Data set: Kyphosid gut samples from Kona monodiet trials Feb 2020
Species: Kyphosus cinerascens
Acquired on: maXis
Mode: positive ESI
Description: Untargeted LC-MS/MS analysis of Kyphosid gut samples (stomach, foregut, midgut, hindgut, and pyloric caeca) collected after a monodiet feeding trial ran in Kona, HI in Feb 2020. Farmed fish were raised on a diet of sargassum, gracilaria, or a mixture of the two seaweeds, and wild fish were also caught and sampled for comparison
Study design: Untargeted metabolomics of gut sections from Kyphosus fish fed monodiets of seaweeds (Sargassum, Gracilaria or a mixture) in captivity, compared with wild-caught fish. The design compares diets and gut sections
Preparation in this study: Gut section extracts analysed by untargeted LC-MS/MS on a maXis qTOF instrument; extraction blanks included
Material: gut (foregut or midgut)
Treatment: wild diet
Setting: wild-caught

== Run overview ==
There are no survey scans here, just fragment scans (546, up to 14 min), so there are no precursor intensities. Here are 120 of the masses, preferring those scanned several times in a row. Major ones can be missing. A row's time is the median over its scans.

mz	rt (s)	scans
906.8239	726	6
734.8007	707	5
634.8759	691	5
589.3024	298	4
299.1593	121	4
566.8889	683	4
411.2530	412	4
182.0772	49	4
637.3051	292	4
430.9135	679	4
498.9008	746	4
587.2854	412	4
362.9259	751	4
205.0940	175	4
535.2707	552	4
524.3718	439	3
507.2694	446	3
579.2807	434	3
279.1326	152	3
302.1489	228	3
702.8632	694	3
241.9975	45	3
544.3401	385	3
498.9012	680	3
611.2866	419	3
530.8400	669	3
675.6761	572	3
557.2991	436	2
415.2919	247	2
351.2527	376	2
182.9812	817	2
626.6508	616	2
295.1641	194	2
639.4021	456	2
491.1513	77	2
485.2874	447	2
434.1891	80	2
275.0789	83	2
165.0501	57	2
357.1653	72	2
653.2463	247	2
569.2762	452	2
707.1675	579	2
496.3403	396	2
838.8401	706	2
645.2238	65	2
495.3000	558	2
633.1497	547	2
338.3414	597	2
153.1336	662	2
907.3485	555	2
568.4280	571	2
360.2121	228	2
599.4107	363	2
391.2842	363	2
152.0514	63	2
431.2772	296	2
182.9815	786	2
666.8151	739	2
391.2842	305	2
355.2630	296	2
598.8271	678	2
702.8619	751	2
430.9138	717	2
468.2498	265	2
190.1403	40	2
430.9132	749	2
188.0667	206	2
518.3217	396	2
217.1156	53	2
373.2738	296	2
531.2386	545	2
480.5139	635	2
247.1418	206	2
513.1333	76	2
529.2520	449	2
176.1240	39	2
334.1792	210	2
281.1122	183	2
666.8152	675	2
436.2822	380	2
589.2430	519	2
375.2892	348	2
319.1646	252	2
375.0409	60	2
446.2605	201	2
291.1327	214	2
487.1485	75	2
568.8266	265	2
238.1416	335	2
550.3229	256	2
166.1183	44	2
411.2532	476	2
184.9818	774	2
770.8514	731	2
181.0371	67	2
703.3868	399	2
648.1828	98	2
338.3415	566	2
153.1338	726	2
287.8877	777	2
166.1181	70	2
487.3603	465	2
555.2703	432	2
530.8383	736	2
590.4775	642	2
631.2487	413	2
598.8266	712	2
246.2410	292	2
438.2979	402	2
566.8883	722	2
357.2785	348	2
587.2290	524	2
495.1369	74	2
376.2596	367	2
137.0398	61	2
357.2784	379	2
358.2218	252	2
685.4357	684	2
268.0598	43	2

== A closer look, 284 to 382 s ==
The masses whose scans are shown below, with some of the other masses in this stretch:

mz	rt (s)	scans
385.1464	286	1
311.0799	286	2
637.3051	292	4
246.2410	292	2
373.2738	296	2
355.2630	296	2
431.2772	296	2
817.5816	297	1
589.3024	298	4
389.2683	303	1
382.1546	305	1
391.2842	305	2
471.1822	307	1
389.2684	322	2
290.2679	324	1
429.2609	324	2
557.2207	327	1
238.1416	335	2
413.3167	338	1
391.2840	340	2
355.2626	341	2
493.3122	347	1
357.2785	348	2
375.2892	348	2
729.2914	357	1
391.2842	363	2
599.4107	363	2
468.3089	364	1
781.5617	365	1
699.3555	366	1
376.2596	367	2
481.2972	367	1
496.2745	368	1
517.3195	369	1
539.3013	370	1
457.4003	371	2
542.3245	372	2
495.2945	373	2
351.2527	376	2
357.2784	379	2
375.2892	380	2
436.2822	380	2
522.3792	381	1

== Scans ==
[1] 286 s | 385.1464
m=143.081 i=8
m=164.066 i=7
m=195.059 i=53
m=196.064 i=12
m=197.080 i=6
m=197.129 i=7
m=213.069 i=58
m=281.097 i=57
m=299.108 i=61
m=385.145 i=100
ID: Fragments with one fitting formula: 143.081 C6H11N2O2+. Tentative formulas, best first: C16H26N4O3PS+, score 0.12.

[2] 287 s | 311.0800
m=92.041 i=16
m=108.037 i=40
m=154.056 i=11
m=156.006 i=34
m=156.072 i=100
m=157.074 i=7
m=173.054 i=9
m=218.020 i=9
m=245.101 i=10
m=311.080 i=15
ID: Likely Sulfadimethoxine, COc1cc(NS(=O)(=O)c2ccc(N)cc2)nc(OC)n1 or a close isomer (C12H14N4O4S, [M+H]+). Confidence 0.73.
Peak assignments: 154.056 C7H10N2S+•; 311.080 C12H15N4O4S+ (precursor)
Ranked candidates for C12H14N4O4S [M+H]+: Sulfadimethoxine, COc1cc(NS(=O)(=O)c2ccc(N)cc2)nc(OC)n1: 0.24; Sulfadoxine, COc1ncnc(NS(=O)(=O)c2ccc(N)cc2)c1OC: 0.11; sulphamoprine, COc1cc(OC)nc(NS(=O)(=O)c2ccc(N)cc2)n1: 0.03; not listed: 0.62

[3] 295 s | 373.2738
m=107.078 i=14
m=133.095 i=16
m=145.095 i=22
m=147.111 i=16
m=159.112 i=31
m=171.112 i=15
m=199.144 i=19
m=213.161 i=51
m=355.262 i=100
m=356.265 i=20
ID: Ion formula C24H37O3+; adduct and structure open. Much of the strong signal is not assigned to this ion.

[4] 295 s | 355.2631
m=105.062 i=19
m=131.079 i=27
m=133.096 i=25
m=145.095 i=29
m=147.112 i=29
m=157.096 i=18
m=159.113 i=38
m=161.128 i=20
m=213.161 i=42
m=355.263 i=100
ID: Ion formula C24H35O2+; adduct and structure open. Much of the strong signal is not assigned to this ion.

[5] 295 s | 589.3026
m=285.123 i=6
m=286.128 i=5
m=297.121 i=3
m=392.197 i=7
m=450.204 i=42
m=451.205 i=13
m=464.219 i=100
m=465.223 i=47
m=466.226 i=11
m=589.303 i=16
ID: Likely formula C33H40N4O6 ([M+H]+, ion C33H41N4O6+). Confidence 0.99. Class: Tetrapyrroles and derivatives.
Peak assignments: 285.123 C16H17N2O3+; 286.128 C13H20NO6+; 392.197 C23H26N3O3+; 450.204 C25H28N3O5+; 464.219 C26H30N3O5+; 589.303 C33H41N4O6+ (precursor)
Ranked candidates for C33H40N4O6 [M+H]+: CC=C1C(=CC2=NC(=Cc3[nH]c(CC4NC(=O)C(CC)=C4C)c(C)c3CCC(=O)O)C(CCC(=O)O)=C2C)NC(=O)C1C (in silico): 0.13; not listed: 0.87

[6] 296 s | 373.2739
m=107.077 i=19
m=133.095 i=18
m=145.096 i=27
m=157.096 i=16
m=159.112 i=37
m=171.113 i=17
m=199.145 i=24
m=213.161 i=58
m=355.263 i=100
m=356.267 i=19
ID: Ion formula C24H37O3+; adduct and structure open. Much of the strong signal is not assigned to this ion.

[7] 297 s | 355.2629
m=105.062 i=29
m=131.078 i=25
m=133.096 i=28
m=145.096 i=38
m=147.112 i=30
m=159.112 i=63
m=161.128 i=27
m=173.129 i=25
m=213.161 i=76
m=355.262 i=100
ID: Ion formula C24H35O2+; adduct and structure open. Much of the strong signal is not assigned to this ion.

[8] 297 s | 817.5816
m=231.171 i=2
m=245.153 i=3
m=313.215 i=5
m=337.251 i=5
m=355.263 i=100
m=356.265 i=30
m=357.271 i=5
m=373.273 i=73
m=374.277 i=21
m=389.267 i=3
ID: Ion formula C48H81O10+; adduct and structure open. Confidence 1.00. Class: Steroids and steroid derivatives.
Peak assignments: 313.215 C21H29O2+; 337.251 C24H33O+; 355.263 C24H35O2+; 373.273 C24H37O3+

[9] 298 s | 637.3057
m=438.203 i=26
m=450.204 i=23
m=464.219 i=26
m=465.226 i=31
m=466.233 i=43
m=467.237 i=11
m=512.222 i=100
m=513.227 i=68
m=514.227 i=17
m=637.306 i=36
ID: Tentative formulas, best first: C34H45N4O6S+, score 0.09.

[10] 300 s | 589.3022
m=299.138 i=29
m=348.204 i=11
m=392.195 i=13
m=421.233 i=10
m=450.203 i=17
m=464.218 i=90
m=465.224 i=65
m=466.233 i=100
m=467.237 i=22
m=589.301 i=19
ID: Likely formula C33H40N4O6 ([M+H]+, ion C33H41N4O6+). Confidence 0.86. Class: Tetrapyrroles and derivatives.
Peak assignments: 299.138 C17H19N2O3+; 348.204 C19H28N2O4+•; 421.233 C22H33N2O6+; 450.203 C25H28N3O5+; 464.218 C26H30N3O5+; 465.224 C26H31N3O5+•; 466.233 C26H32N3O5+; 589.301 C33H41N4O6+ (precursor)
Ranked candidates for C33H40N4O6 [M+H]+: CC=C1C(=CC2=NC(=Cc3[nH]c(CC4NC(=O)C(CC)=C4C)c(C)c3CCC(=O)O)C(CCC(=O)O)=C2C)NC(=O)C1C (in silico): 0.13; not listed: 0.87

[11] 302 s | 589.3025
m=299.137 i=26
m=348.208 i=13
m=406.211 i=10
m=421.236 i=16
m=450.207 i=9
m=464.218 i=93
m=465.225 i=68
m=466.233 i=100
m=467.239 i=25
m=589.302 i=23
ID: Likely formula C33H40N4O6 ([M+H]+, ion C33H41N4O6+). Confidence 0.86. Class: Tetrapyrroles and derivatives.
Peak assignments: 299.137 C17H19N2O3+; 348.208 C22H26N3O+; 406.211 C24H28N3O3+; 421.236 C27H33O4+; 450.207 C30H28NO3+; 464.218 C26H30N3O5+; 465.225 C28H33O6+; 466.233 C26H32N3O5+; 589.302 C33H41N4O6+ (precursor)
Ranked candidates for C33H40N4O6 [M+H]+: CC=C1C(=CC2=NC(=Cc3[nH]c(CC4NC(=O)C(CC)=C4C)c(C)c3CCC(=O)O)C(CCC(=O)O)=C2C)NC(=O)C1C (in silico): 0.13; not listed: 0.87

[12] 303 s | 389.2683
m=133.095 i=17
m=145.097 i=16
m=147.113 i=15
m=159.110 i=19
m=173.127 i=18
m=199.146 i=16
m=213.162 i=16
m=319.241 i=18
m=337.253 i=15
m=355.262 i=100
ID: Ion formula C24H37O4+; adduct and structure open. Much of the strong signal is not assigned to this ion.

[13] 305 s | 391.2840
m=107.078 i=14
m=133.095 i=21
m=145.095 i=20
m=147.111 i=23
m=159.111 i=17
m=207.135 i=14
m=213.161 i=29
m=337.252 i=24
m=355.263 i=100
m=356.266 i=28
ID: Likely formula C24H38O4 ([M+H]+, ion C24H39O4+). Much of the strong signal is not assigned to this ion.

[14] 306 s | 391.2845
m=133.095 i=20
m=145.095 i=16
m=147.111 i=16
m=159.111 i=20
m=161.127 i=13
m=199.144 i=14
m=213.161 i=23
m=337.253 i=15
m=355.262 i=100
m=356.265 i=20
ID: Ion formula C24H39O4+; adduct and structure open. Much of the strong signal is not assigned to this ion.

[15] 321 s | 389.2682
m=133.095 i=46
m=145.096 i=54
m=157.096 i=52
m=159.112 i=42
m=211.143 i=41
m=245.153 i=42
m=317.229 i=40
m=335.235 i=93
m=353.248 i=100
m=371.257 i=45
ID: Likely formula C24H36O4 ([M+H]+, ion C24H37O4+). Much of the strong signal is not assigned to this ion.

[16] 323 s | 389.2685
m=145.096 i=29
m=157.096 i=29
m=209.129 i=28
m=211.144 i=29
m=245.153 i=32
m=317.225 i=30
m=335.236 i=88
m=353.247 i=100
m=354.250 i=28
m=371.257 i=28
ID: Ion formula C24H37O4+; adduct and structure open. A better scan would help confirm this. Much of the strong signal is not assigned to this ion.

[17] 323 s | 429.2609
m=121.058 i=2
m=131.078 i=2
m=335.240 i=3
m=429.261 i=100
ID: Ion formula C24H38NaO5+; adduct and structure open. A better scan would help confirm this.

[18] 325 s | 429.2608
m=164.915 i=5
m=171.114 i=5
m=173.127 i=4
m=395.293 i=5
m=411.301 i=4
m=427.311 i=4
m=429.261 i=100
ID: Ion formula C24H38NaO5+; adduct and structure open. A better scan would help confirm this.

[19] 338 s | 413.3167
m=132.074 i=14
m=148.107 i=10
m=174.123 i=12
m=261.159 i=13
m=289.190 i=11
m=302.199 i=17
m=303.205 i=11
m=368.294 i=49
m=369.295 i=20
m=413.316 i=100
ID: Precursor loses CH3NO to 368.294. Fragments with one fitting formula: 148.107 C5H14N3O2+.

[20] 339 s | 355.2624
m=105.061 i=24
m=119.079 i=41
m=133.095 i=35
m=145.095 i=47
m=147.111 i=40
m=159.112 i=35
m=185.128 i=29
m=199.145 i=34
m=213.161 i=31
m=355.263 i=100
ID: Ion formula C24H35O2+; adduct and structure open. Much of the strong signal is not assigned to this ion.

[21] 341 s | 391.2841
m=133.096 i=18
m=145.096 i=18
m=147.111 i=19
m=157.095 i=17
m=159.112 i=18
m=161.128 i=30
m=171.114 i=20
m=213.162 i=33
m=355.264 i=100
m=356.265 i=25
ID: Ion formula C24H39O4+; adduct and structure open. Much of the strong signal is not assigned to this ion.

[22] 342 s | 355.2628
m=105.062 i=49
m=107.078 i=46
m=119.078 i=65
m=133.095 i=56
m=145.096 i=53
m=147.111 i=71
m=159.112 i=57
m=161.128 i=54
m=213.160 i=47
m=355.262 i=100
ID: Ion formula C24H35O2+; adduct and structure open. Much of the strong signal is not assigned to this ion.

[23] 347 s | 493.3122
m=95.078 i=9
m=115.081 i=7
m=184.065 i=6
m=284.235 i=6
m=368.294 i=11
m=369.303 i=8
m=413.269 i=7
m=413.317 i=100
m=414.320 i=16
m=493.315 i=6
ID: Best ion formula, uncertain: C24H47NO7P+. What was isolated is the M+1 isotope of that ion.

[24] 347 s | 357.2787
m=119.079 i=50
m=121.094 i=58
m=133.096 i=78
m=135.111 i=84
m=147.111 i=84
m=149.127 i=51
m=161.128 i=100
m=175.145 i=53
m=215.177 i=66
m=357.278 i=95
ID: Best ion formula, uncertain: C24H37O2+. Much of the strong signal is not assigned to this ion.

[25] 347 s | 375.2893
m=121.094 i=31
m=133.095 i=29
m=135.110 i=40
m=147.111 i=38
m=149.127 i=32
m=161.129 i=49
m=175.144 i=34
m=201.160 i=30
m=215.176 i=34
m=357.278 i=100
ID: Ion formula C24H39O3+; adduct and structure open. Much of the strong signal is not assigned to this ion.

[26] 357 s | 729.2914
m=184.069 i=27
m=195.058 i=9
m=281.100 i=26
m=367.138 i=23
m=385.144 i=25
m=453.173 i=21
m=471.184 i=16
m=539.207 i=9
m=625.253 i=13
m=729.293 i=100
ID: Ion formula C32H50NaO17+; adduct and structure open. Confidence 1.00. Class: Carboxylic acids and derivatives.
Peak assignments: 385.144 C25H21O4+; 453.173 C20H30NaO10+; 729.293 C32H50NaO17+ (precursor)

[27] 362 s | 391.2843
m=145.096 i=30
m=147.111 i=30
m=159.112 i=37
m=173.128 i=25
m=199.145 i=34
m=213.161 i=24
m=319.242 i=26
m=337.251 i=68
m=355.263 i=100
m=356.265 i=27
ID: Ion formula C24H39O4+; adduct and structure open. Much of the strong signal is not assigned to this ion.

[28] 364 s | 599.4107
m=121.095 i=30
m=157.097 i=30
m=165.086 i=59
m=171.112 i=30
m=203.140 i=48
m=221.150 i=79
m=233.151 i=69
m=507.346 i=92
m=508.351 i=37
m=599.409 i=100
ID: Best ion formula, uncertain: C40H55O4+. A better scan would help confirm this. Much of the strong signal is not assigned to this ion.

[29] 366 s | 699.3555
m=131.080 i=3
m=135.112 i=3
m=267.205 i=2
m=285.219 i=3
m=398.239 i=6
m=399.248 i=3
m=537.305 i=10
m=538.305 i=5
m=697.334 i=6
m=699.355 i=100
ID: Level 4: C36H43FN10O4 | [M+H]+.
Peak assignments: 135.112 C5H15N2O2+; 285.219 C13H26FN6+; 699.355 C36H44FN10O4+ (precursor)

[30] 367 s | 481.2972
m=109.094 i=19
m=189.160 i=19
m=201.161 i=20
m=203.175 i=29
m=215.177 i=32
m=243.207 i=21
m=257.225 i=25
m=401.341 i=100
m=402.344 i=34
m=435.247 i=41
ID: Best ion formula, uncertain: C27H45O5S+. Another ion of the same compound would help confirm this. Much of the strong signal is not assigned to this ion.

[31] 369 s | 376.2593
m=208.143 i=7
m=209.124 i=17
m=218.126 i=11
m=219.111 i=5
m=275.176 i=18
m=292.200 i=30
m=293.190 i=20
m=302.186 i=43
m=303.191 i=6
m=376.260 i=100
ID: Ion formula C21H34N3O3+; adduct and structure open. A better scan would help confirm this.

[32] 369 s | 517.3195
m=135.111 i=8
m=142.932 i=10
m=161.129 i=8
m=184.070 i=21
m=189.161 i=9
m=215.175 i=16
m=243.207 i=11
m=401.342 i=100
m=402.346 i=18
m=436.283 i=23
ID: Ion formula C27H49O7S+; adduct and structure open. A better scan would help confirm this.

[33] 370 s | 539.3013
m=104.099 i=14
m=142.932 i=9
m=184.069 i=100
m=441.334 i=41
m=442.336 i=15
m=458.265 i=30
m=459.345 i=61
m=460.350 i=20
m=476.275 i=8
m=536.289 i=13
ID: Ion formula C27H48NaO7S+; adduct and structure open. A better scan would help confirm this.

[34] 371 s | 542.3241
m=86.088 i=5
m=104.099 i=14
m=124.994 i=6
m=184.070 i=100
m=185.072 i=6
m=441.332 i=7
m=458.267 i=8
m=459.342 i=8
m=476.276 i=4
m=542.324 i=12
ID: Ion formula C28H49NO7P+; adduct and structure open.

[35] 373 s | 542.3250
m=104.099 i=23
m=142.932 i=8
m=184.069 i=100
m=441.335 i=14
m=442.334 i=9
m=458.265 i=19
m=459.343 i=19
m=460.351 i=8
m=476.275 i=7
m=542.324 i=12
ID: Ion formula C28H49NO7P+; adduct and structure open. A better scan would help confirm this.

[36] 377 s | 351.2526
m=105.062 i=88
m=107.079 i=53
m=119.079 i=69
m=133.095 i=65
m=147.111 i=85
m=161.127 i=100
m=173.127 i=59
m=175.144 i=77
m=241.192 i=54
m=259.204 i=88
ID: Best ion formula, uncertain: C21H35O4+. Much of the strong signal is not assigned to this ion.

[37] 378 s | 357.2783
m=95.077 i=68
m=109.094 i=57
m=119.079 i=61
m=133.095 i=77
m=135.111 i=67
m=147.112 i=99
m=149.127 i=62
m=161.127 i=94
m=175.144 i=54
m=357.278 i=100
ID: Best ion formula, uncertain: C24H37O2+. Much of the strong signal is not assigned to this ion.

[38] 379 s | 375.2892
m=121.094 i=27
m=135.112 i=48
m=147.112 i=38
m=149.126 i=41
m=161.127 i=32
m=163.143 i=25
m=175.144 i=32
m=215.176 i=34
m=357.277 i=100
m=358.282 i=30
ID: Ion formula C24H39O3+; adduct and structure open. Much of the strong signal is not assigned to this ion.

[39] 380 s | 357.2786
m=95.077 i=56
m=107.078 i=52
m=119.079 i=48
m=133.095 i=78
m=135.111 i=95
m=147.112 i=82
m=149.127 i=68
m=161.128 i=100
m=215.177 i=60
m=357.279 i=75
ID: Best ion formula, uncertain: C24H37O2+. Much of the strong signal is not assigned to this ion.

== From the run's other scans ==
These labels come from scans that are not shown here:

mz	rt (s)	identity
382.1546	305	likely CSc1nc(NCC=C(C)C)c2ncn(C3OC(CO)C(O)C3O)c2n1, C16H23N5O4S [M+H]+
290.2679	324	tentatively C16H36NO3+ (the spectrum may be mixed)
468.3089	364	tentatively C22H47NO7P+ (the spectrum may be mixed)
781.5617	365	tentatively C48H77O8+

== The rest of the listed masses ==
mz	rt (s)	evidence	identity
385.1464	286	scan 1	unlabelled
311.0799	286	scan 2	likely Sulfadimethoxine or an isomer, C12H14N4O4S [M+H]+, often an added standard
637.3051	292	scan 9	unlabelled
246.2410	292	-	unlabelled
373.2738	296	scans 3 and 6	probably C24H37O3+ (the spectrum may be mixed)
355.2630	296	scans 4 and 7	probably C24H35O2+ (the spectrum may be mixed)
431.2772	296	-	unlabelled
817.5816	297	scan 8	C48H81O10+
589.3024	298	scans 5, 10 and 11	probably C33H40N4O6 [M+H]+
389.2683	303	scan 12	probably C24H37O4+ (the spectrum may be mixed)
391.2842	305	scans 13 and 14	probably C24H38O4 [M+H]+ (the spectrum may be mixed)
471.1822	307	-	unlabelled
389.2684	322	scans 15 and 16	probably C24H36O4 [M+H]+ (the spectrum may be mixed)
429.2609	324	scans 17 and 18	probably C24H38NaO5+
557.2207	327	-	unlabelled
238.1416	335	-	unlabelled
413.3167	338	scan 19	unlabelled
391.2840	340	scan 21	probably C24H39O4+ (the spectrum may be mixed)
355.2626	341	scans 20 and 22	probably C24H35O2+ (the spectrum may be mixed)
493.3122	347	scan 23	perhaps an isotope peak of C24H47NO7P+
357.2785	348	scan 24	tentatively C24H37O2+ (the spectrum may be mixed)
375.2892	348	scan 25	probably C24H39O3+ (the spectrum may be mixed)
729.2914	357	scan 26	C32H50NaO17+
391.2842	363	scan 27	probably C24H39O4+ (the spectrum may be mixed)
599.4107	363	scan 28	tentatively C40H55O4+ (the spectrum may be mixed)
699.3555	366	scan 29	probably C36H43FN10O4 [M+H]+
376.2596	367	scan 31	probably C21H34N3O3+
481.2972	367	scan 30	tentatively C27H45O5S+ (the spectrum may be mixed)
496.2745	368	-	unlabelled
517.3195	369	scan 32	probably C27H49O7S+
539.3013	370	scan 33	probably C27H48NaO7S+
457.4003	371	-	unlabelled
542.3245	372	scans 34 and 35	probably C28H49NO7P+
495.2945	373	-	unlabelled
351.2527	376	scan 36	tentatively C21H35O4+ (the spectrum may be mixed)
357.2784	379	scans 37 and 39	tentatively C24H37O2+ (the spectrum may be mixed)
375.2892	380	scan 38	probably C24H39O3+ (the spectrum may be mixed)
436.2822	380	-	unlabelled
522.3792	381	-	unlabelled